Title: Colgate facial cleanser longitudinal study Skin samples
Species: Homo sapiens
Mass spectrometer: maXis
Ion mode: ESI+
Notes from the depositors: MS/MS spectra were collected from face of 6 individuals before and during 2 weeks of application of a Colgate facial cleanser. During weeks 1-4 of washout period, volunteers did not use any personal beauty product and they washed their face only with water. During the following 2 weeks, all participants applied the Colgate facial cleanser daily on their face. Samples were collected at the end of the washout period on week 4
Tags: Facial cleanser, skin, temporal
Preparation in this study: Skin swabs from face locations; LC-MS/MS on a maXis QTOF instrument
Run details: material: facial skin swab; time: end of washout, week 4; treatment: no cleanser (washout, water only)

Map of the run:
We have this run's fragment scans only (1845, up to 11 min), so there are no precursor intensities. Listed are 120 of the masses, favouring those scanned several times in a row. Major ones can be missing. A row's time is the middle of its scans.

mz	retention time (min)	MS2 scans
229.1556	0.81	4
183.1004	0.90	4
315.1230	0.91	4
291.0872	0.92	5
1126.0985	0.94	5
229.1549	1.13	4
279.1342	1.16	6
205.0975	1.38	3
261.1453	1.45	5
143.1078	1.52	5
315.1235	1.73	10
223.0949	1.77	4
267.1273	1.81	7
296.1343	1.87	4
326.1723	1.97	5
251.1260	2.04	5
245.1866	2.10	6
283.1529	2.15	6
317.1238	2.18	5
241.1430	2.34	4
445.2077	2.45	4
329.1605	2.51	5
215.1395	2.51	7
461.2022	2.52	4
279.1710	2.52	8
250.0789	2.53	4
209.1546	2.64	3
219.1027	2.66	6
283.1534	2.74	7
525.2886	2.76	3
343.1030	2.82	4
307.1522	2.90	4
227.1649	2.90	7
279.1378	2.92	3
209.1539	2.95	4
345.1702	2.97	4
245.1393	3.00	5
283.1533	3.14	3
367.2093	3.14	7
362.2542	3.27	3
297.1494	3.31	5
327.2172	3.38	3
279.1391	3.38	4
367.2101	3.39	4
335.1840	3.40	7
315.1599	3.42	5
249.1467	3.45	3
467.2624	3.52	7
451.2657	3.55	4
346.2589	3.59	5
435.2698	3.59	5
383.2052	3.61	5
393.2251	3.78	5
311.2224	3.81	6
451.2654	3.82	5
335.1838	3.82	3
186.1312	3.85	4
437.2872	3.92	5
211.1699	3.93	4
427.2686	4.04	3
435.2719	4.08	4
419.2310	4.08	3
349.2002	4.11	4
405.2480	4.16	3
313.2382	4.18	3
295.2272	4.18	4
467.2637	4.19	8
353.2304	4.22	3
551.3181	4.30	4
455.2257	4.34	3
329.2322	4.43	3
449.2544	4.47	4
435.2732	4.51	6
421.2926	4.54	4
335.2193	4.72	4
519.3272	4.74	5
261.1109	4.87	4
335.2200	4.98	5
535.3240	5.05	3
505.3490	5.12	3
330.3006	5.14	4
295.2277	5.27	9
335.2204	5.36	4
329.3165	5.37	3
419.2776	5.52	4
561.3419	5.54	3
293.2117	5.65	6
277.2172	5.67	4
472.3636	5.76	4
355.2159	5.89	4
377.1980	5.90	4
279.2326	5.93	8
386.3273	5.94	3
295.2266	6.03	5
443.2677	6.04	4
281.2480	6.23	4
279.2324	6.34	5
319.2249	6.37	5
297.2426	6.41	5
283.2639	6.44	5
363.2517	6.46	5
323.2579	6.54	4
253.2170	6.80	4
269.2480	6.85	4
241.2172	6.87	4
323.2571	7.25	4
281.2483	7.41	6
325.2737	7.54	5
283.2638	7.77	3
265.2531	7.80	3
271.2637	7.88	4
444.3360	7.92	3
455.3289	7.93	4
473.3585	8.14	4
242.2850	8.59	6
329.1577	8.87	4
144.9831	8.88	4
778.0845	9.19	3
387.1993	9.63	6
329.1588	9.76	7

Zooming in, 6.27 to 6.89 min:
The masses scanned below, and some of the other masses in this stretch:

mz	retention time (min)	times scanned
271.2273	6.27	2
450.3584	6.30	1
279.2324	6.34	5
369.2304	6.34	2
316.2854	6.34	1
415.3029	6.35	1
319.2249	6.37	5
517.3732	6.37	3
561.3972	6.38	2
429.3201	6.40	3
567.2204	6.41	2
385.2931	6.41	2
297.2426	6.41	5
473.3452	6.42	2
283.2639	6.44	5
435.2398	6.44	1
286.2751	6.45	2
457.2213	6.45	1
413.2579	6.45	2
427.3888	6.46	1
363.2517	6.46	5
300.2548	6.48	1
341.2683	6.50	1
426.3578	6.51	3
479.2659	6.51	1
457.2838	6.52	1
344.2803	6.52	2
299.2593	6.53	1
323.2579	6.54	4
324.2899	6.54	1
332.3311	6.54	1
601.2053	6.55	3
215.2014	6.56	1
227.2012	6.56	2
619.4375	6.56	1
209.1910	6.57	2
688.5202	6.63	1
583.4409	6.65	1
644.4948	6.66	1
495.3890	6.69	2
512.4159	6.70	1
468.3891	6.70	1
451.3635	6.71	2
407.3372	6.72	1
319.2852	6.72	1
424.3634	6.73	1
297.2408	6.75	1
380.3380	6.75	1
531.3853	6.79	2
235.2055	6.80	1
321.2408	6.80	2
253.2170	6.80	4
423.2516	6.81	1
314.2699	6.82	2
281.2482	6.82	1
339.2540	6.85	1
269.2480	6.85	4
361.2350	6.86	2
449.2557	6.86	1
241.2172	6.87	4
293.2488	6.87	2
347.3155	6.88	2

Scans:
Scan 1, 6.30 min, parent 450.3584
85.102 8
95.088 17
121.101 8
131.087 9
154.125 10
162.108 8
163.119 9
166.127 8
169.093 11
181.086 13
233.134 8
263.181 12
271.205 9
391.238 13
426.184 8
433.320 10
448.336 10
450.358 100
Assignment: Best ion formula, uncertain: C27H48NO4+.

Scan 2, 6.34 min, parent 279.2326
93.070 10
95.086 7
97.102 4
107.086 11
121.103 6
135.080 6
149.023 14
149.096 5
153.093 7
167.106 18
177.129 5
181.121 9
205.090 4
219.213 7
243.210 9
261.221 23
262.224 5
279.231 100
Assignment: Composition C18H31O2+; not identified further. Estimated probability 1.00. Class: Fatty Acyls.
Annotated peaks: 279.231 = C18H31O2+ precursor; 261.221 = C18H29O+ (H2O lost); 243.210 = C18H27+ (2 H2O lost); 181.121 = C11H17O2+ (C7H14 lost); 167.106 = C10H15O2+; 149.096 = C10H13O+; 135.080 = C9H11O+; 107.086 = C8H11+; 97.102 = C7H13+; 95.086 = C7H11+; 93.070 = C7H9+

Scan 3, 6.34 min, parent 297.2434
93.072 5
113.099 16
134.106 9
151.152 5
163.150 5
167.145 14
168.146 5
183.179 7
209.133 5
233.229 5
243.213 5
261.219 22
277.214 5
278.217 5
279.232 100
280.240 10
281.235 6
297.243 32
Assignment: C18H33O3+; most likely C18H32O3 as [M+H]+. No structure assigned. Estimated probability 0.90.
Annotated peaks: 297.243 = C18H33O3+ precursor; 279.232 = C18H31O2+ (H2O lost); 261.219 = C18H29O+ (2 H2O lost)

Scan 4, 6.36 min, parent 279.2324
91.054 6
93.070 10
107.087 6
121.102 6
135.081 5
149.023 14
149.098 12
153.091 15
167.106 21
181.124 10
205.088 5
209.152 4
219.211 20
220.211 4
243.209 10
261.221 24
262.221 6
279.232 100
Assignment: Composition C18H31O2+; not identified further. Estimated probability 1.00. Class: Fatty Acyls.
Annotated peaks: 279.232 = C18H31O2+ precursor; 261.221 = C18H29O+ (H2O lost); 243.209 = C18H27+ (2 H2O lost); 219.211 = C16H27+ (C2H4O2 lost); 209.152 = C13H21O2+ (C5H10 lost); 167.106 = C10H15O2+; 153.091 = C9H13O2+; 135.081 = C9H11O+; 121.102 = C9H13+; 107.087 = C8H11+; 93.070 = C7H9+; 91.054 = C7H7+

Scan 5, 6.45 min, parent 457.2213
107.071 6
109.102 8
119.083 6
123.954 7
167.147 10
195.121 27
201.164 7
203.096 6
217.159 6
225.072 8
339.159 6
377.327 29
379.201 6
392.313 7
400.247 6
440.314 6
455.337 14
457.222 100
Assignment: Best ion formula, uncertain: C26H33O7+.

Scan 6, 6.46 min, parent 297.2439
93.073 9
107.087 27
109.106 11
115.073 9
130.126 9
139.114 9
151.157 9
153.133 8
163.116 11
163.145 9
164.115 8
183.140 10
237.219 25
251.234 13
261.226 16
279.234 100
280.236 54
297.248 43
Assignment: Best ion formula, uncertain: C18H33O3+.

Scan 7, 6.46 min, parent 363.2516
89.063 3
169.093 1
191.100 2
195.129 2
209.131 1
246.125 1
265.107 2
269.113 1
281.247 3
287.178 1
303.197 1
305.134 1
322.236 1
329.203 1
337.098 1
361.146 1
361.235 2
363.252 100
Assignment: Best ion formula, uncertain: C20H36NaO4+. A better scan would help confirm this.

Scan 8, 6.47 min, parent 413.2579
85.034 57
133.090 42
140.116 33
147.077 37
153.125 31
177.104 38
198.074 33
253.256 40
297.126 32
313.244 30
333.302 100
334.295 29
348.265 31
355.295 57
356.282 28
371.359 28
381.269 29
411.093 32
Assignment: Best ion formula, uncertain: C19H41O7S+. A better scan would help confirm this. Some main peaks are unassigned, so the spectrum may be mixed.

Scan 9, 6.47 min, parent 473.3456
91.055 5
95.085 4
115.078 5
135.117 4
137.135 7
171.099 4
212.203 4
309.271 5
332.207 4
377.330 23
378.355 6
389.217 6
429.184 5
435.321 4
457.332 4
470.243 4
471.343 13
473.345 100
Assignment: Best ion formula, uncertain: C26H49O7+. A better scan would help confirm this.

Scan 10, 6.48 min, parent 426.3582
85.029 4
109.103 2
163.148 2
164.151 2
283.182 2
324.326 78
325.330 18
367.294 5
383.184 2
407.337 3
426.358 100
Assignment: Best ion formula, uncertain: C25H48NO4+. A better scan would help confirm this. Estimated probability 0.78.
Annotated peaks: 426.358 = C25H48NO4+ precursor; 324.326 = C21H42NO+; 85.029 = C4H5O2+

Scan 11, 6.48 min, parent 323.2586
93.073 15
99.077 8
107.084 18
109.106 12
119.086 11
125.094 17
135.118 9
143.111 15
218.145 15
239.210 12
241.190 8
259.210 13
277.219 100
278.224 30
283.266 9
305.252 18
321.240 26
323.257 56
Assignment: Best ion formula, uncertain: C20H35O3+. Some main peaks are unassigned, so the spectrum may be mixed.

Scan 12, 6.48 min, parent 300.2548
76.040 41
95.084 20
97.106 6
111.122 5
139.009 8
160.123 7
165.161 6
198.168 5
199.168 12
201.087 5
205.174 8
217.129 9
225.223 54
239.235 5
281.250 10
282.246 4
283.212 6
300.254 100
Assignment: Best ion formula, uncertain: C17H34NO3+.

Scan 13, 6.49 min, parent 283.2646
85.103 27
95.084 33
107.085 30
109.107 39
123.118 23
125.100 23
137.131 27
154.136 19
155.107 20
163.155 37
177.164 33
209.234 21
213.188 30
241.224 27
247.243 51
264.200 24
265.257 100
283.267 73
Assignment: Neutral losses: 2 H2O to 247.243. Low-mass fragments fit 155.107 C9H15O2+, 123.118 C9H15+.

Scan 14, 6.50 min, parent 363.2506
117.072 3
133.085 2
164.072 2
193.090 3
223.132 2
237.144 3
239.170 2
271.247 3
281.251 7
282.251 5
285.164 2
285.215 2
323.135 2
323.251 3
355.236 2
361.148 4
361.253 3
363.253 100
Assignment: Best ion formula, uncertain: C22H35O4+. A better scan would help confirm this.

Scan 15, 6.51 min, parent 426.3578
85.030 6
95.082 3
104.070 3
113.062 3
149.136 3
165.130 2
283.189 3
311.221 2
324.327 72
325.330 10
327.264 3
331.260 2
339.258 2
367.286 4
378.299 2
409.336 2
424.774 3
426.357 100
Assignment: Best ion formula, uncertain: C25H48NO4+. A better scan would help confirm this. Estimated probability 0.79.
Annotated peaks: 426.357 = C25H48NO4+ precursor; 367.286 = C22H39O4+ (C3H9N lost); 324.327 = C21H42NO+; 104.070 = C4H10NO2+

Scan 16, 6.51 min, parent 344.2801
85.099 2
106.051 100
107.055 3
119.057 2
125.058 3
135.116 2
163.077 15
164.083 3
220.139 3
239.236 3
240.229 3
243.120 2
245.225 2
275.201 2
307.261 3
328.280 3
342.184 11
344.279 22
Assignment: Composition C19H38NO4+; not identified further. Estimated probability 0.95. Class: Carboxylic acids and derivatives.
Annotated peaks: 344.279 = C19H38NO4+ precursor; 106.051 = C3H8NO3+

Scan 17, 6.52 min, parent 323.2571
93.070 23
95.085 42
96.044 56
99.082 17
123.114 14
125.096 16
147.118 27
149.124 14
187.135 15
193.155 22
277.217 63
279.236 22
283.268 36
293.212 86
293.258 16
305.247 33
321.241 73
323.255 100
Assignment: C20H35O3+; most likely C20H34O3 as [M+H]+. No structure assigned.

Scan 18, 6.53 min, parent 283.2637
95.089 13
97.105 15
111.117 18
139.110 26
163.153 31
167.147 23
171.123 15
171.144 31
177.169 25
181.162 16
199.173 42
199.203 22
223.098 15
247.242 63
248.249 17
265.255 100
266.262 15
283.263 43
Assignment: Composition C18H35O2+; not identified further. Some main peaks are unassigned, so the spectrum may be mixed.

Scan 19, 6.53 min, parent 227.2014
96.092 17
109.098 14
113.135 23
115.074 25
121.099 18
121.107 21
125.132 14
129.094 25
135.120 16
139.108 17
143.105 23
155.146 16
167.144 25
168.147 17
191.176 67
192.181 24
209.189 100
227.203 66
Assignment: Low-mass fragments fit 125.132 C9H17+.

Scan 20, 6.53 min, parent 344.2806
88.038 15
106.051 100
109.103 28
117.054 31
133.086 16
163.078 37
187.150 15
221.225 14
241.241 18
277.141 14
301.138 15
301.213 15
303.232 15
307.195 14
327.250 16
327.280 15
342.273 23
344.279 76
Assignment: Best ion formula, uncertain: C19H38NO4+. Some main peaks are unassigned, so the spectrum may be mixed.

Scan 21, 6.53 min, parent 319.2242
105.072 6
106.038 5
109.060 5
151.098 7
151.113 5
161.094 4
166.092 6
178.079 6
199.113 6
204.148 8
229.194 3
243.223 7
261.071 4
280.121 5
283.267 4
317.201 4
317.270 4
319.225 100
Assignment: Elutes with scan 3, and the two masses fit one molecule, C18H32O3, as [M+H]+ there and [M+Na]+ here. Going by this scan only: Best ion formula, uncertain: C20H31O3+. A better scan would help confirm this.

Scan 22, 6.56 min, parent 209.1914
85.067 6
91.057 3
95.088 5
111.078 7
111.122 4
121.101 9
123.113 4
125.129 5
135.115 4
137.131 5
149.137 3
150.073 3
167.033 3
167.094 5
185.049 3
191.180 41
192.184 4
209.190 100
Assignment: Composition C14H25O+; not identified further. A better scan would help confirm this. Estimated probability 0.97.
Annotated peaks: 209.190 = C14H25O+ precursor; 191.180 = C14H23+ (H2O lost); 121.101 = C9H13+ (C5H12O lost)

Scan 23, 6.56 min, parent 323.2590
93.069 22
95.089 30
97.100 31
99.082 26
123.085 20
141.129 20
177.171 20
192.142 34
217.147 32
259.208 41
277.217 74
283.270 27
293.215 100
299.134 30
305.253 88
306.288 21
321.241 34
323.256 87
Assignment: Composition C20H35O3+; not identified further. A better scan would help confirm this. Some main peaks are unassigned, so the spectrum may be mixed.

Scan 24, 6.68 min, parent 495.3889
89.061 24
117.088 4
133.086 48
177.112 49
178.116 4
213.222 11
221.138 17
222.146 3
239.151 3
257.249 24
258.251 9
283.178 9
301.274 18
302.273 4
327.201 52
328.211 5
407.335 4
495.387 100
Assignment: Composition C26H55O8+; not identified further. Estimated probability 0.98. Class: Organooxygen compounds.
Annotated peaks: 495.387 = C26H55O8+ precursor; 407.335 = C22H47O6+ (C4H8O2 lost); 327.201 = C14H31O8+; 301.274 = C18H37O3+; 257.249 = C16H33O2+; 221.138 = C10H21O5+; 213.222 = C14H29O+; 177.112 = C8H17O4+; 133.086 = C6H13O3+

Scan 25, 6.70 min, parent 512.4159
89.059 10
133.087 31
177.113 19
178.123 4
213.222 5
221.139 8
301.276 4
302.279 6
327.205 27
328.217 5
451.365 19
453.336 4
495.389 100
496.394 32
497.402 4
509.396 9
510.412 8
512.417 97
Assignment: [M+NH4]+ of C26H54O8; a weak lead is Dodecylheptaglycol, CCCCCCCCCCCCOCCOCCOCCOCCOCCOCCOCCO or something close to it. Estimated probability 0.65. Class: Organooxygen compounds.
Annotated peaks: 495.389 = C26H55O8+ (NH3 lost); 451.365 = C24H51O7+ (C2H7NO lost); 221.139 = C10H21O5+; 213.222 = C14H29O+; 178.123 = C11H16NO+; 177.113 = C8H17O4+; 133.087 = C6H13O3+; 89.059 = C4H9O2+

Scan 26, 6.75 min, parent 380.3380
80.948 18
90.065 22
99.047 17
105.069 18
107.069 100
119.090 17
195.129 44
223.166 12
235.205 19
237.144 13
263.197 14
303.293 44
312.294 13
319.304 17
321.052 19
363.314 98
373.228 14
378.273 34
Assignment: Best ion formula, uncertain: C20H46NO5+. A better scan would help confirm this. Some main peaks are unassigned, so the spectrum may be mixed.

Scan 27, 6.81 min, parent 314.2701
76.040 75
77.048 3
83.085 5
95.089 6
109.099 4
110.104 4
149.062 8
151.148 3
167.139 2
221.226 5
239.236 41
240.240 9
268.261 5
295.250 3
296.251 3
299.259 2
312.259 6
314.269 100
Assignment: C18H35NO3, [M+H]+: N-palmitoylglycine or an isomer (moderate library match). CCCCCCCCCCCCCCCC(=O)NCC(=O)O Branching and double-bond position are not determined by this spectrum. Compound class: Carboxylic acids and derivatives.
Annotated peaks: 314.269 = C18H36NO3+ precursor; 268.261 = C17H34NO+ (CH2O2 lost); 239.236 = C16H31O+ (C2H5NO2 lost); 221.226 = C16H29+ (C2H7NO3 lost); 151.148 = C11H19+; 83.085 = C6H11+; 76.040 = C2H6NO2+

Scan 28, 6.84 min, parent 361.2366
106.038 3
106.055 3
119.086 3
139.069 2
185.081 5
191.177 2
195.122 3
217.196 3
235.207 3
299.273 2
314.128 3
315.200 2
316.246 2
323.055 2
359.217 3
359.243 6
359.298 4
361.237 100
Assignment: Best ion formula, uncertain: C22H33O4+.

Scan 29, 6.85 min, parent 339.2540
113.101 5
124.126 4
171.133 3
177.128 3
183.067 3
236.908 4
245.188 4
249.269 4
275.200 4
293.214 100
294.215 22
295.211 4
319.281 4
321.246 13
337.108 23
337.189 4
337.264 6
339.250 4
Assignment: Composition C20H35O4+; not identified further. A better scan would help confirm this.

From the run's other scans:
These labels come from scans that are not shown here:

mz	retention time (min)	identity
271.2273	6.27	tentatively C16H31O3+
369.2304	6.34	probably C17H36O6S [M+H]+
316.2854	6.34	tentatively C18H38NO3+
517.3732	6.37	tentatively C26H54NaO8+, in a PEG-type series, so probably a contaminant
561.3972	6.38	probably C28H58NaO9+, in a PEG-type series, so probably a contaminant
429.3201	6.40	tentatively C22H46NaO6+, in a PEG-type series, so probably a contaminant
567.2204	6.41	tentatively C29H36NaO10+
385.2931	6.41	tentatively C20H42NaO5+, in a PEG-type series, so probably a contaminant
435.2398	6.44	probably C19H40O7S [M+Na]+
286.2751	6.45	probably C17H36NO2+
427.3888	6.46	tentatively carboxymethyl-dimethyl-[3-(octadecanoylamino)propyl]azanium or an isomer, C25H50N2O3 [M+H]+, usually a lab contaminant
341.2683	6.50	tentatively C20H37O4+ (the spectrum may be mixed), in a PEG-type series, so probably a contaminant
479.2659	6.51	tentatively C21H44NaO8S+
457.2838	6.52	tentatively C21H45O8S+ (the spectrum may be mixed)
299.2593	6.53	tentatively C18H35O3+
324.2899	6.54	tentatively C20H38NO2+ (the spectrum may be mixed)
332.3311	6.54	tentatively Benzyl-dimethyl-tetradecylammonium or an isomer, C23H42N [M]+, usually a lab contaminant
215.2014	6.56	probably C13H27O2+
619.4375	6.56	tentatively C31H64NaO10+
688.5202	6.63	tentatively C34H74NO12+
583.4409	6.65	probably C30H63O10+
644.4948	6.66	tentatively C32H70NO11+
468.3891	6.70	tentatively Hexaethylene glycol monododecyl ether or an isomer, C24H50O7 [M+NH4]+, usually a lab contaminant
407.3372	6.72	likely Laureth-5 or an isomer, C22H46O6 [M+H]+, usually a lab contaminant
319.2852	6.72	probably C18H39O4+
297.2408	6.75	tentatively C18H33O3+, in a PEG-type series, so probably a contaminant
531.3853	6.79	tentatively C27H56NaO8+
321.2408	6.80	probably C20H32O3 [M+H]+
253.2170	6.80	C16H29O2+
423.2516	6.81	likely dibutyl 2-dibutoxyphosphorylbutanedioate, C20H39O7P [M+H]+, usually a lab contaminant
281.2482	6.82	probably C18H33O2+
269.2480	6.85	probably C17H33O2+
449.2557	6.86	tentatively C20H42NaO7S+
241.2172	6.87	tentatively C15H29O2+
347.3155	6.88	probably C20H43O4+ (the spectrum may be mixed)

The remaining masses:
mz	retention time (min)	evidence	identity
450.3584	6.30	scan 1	tentatively C27H48NO4+
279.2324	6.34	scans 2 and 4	C18H31O2+
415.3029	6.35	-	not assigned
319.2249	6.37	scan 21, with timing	tentatively C20H31O3+, though it may just be [M+Na]+ of the molecule that gives 297.2426 (C18H32O3)
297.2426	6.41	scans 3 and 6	probably C18H32O3 [M+H]+, in a PEG-type series, so probably a contaminant
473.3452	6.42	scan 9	tentatively C26H49O7+, in a PEG-type series, so probably a contaminant
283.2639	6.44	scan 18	probably C18H35O2+ (the spectrum may be mixed)
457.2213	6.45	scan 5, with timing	tentatively C26H33O7+, though it may just be [M+2Na-H]+ of the molecule that gives 435.2398 (C19H40O7S)
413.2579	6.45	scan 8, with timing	probably [M+H]+ of the molecule that gives 435.2398 (C19H40O7S)
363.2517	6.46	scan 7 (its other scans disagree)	tentatively C20H36NaO4+
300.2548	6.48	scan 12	tentatively C17H34NO3+
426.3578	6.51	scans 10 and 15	tentatively C25H48NO4+
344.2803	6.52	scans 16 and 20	C19H38NO4+
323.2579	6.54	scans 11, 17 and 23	probably C20H34O3 [M+H]+
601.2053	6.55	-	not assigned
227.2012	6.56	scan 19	not assigned
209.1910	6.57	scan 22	probably C14H25O+
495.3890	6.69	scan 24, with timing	probably [M+H]+ of the molecule that gives 512.4159 (tentatively Dodecylheptaglycol or an isomer), usually a lab contaminant
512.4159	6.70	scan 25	tentatively Dodecylheptaglycol or an isomer, C26H54O8 [M+NH4]+, usually a lab contaminant
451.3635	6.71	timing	probably [M+H]+ of the molecule that gives 468.3891 (tentatively Hexaethylene glycol monododecyl ether or an isomer), usually a lab contaminant
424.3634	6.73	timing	probably [M+NH4]+ of the molecule that gives 407.3372 (likely Laureth-5 or an isomer), usually a lab contaminant
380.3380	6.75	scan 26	tentatively C20H46NO5+ (the spectrum may be mixed)
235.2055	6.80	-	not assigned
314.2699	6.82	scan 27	tentatively N-palmitoylglycine or an isomer, C18H35NO3 [M+H]+
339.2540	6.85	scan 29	probably C20H35O4+
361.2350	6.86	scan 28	tentatively C22H33O4+
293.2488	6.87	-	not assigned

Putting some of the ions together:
- At 6.44 min, 2 masses probably come from one molecule, C19H40O7S: 435.2398 [M+Na]+ and 413.2579 [M+H]+.
- At 6.70 min, 2 masses probably come from one molecule, tentatively Dodecylheptaglycol or an isomer (C26H54O8), usually a lab contaminant: 512.4159 [M+NH4]+ and 495.3890 [M+H]+.
- At 6.70 min, 2 masses probably come from one molecule, tentatively Hexaethylene glycol monododecyl ether or an isomer (C24H50O7), usually a lab contaminant: 468.3891 [M+NH4]+ and 451.3635 [M+H]+.
- At 6.72 min, 2 masses probably come from one molecule, likely Laureth-5 or an isomer (C22H46O6), usually a lab contaminant: 407.3372 [M+H]+ and 424.3634 [M+NH4]+.